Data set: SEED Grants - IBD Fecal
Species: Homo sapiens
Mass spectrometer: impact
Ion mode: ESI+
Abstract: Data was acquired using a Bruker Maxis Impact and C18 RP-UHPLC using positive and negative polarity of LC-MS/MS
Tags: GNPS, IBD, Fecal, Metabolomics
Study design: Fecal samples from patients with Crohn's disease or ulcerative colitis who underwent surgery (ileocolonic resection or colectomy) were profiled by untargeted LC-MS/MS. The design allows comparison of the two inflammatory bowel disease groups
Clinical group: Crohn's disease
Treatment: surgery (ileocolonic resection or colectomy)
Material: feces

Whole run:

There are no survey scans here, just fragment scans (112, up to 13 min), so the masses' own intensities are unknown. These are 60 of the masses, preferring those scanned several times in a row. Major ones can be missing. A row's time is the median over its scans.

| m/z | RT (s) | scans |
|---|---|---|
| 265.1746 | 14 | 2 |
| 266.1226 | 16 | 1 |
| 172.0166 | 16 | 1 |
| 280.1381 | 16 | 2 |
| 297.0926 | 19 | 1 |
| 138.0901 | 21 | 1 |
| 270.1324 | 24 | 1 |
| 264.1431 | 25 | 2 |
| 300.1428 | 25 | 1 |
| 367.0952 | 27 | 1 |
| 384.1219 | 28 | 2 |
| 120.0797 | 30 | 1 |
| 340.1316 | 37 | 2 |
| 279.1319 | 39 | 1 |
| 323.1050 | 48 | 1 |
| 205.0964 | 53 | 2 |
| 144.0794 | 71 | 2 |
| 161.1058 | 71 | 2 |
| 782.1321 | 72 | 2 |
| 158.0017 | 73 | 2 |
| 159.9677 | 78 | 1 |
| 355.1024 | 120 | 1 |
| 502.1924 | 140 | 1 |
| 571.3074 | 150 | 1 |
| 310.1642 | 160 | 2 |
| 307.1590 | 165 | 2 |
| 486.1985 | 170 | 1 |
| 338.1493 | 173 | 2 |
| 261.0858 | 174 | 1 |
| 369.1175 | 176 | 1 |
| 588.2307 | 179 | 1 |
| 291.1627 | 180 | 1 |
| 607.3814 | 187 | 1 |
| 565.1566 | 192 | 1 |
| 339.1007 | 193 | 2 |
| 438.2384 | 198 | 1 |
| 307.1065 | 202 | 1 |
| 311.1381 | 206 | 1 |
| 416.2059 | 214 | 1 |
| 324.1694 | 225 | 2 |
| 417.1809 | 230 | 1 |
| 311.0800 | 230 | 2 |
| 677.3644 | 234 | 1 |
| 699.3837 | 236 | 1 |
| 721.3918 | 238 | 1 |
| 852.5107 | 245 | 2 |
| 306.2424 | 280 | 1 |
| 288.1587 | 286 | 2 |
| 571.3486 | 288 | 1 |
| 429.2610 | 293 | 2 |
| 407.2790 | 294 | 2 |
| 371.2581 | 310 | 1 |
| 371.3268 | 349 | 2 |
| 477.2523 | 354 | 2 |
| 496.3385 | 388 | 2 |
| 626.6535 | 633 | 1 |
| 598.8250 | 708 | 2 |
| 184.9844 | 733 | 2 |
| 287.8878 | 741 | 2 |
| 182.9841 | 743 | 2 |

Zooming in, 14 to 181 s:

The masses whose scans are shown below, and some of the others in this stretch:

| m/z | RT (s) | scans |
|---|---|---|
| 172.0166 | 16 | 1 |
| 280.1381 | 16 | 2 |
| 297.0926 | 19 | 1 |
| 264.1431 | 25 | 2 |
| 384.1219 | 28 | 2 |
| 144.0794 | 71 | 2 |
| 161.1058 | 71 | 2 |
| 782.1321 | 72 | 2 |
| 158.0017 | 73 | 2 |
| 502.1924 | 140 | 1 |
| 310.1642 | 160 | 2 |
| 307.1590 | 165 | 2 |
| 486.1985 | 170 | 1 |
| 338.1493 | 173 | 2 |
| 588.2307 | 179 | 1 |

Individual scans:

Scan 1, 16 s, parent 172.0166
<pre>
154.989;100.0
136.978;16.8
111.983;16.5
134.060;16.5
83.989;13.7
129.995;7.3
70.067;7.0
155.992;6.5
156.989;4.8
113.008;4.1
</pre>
Ion formula probably C5H6N3O2S+.
Peaks:
  83.989 = C3H2NS+ (C2H4N2O2 lost)
  111.983 = C4H2NOS+ (CH4N2O lost)
  129.995 = C4H4NO2S+ (CH2N2 lost)
  154.989 = C5H3N2O2S+ (NH3 lost)
Ranked candidates for C5H5N3O2S [M+H]+:
  11% 1,3-thiazole-4,5-dicarboxamide, NC(=O)c1ncsc1C(N)=O
  89% not listed

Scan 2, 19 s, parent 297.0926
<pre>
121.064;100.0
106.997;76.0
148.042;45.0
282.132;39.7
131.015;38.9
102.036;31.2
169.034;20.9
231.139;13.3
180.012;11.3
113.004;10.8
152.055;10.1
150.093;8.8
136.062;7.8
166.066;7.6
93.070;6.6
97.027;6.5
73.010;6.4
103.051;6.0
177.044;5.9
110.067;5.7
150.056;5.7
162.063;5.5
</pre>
[M+H]+ of C10H20N2O4S2, probably Penicillamine disulfide, CC(C)(SSC(C)(C)C(N)C(=O)O)C(N)C(=O)O. Likely class: Carboxylic acids and derivatives.
Peaks:
  73.010 = C3H5S+
  93.070 = C7H9+
  97.027 = C5H5O2+
  102.036 = C4H8NS+
  106.997 = C3H7S2+
  113.004 = C5H5OS+
  121.064 = C8H9O+
  131.015 = C5H7O2S+
  148.042 = C5H10NO2S+
  150.056 = C5H12NO2S+
  150.093 = C6H16NOS+
  152.055 = C5H14NS2+
  166.066 = C9H12NS+
  169.034 = C5H13O2S2+
  180.012 = C5H10NO2S2+
Ranked candidates for C10H20N2O4S2 [M+H]+:
  89% Penicillamine disulfide, CC(C)(SSC(C)(C)C(N)C(=O)O)C(N)C(=O)O
  11% not listed

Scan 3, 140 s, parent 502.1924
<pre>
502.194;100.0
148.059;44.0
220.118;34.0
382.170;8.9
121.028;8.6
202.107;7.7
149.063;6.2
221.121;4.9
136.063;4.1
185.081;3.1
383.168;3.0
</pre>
Ion formula probably C23H28N5O8+.
Peaks:
  121.028 = C7H5O2+
  148.059 = C5H10NO4+
  185.081 = C10H9N4+
  202.107 = C10H12N5+
  220.118 = C10H14N5O+
  382.170 = C16H24N5O6+
  502.194 = precursor

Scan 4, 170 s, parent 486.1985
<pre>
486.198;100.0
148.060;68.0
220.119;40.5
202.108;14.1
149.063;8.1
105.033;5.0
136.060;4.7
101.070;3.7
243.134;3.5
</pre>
Ion formula probably C23H28N5O7+.
Peaks:
  101.070 = C4H9N2O+
  105.033 = C7H5O+
  202.108 = C10H12N5+
  243.134 = C11H19N2O4+
  486.198 = precursor

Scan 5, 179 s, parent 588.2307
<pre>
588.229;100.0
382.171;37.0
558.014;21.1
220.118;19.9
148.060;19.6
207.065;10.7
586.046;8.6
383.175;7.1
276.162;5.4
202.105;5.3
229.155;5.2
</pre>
Ion formula probably C27H34N5O10+.
Peaks:
  202.105 = C9H16NO4+
  220.118 = C10H14N5O+
  276.162 = C19H20N2+•
  588.229 = precursor
Ranked candidates for C27H33N5O10 [M+H]+:
  10% COc1cc(C=CC(=O)OCC2OC(OCC(C)=CCNc3ncnc4nc[nH]c34)C(O)C(O)C2O)cc(OC)c1O (in silico)
  90% not listed

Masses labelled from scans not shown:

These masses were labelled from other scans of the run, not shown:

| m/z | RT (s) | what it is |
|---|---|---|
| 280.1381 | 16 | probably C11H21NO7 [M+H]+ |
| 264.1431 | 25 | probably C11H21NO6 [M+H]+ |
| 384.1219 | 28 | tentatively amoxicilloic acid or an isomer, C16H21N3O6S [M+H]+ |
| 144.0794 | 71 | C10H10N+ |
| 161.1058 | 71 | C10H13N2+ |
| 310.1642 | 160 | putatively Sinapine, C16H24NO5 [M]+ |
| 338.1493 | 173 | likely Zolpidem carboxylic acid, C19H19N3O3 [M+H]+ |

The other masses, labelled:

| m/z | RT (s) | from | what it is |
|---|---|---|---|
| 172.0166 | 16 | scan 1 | tentatively C5H6N3O2S+ |
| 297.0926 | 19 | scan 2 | likely Penicillamine disulfide, C10H20N2O4S2 [M+H]+ |
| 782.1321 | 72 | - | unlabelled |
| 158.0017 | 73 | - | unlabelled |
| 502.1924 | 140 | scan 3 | tentatively C23H28N5O8+ |
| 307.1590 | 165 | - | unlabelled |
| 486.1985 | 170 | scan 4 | tentatively C23H28N5O7+ |
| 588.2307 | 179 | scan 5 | tentatively C27H34N5O10+ |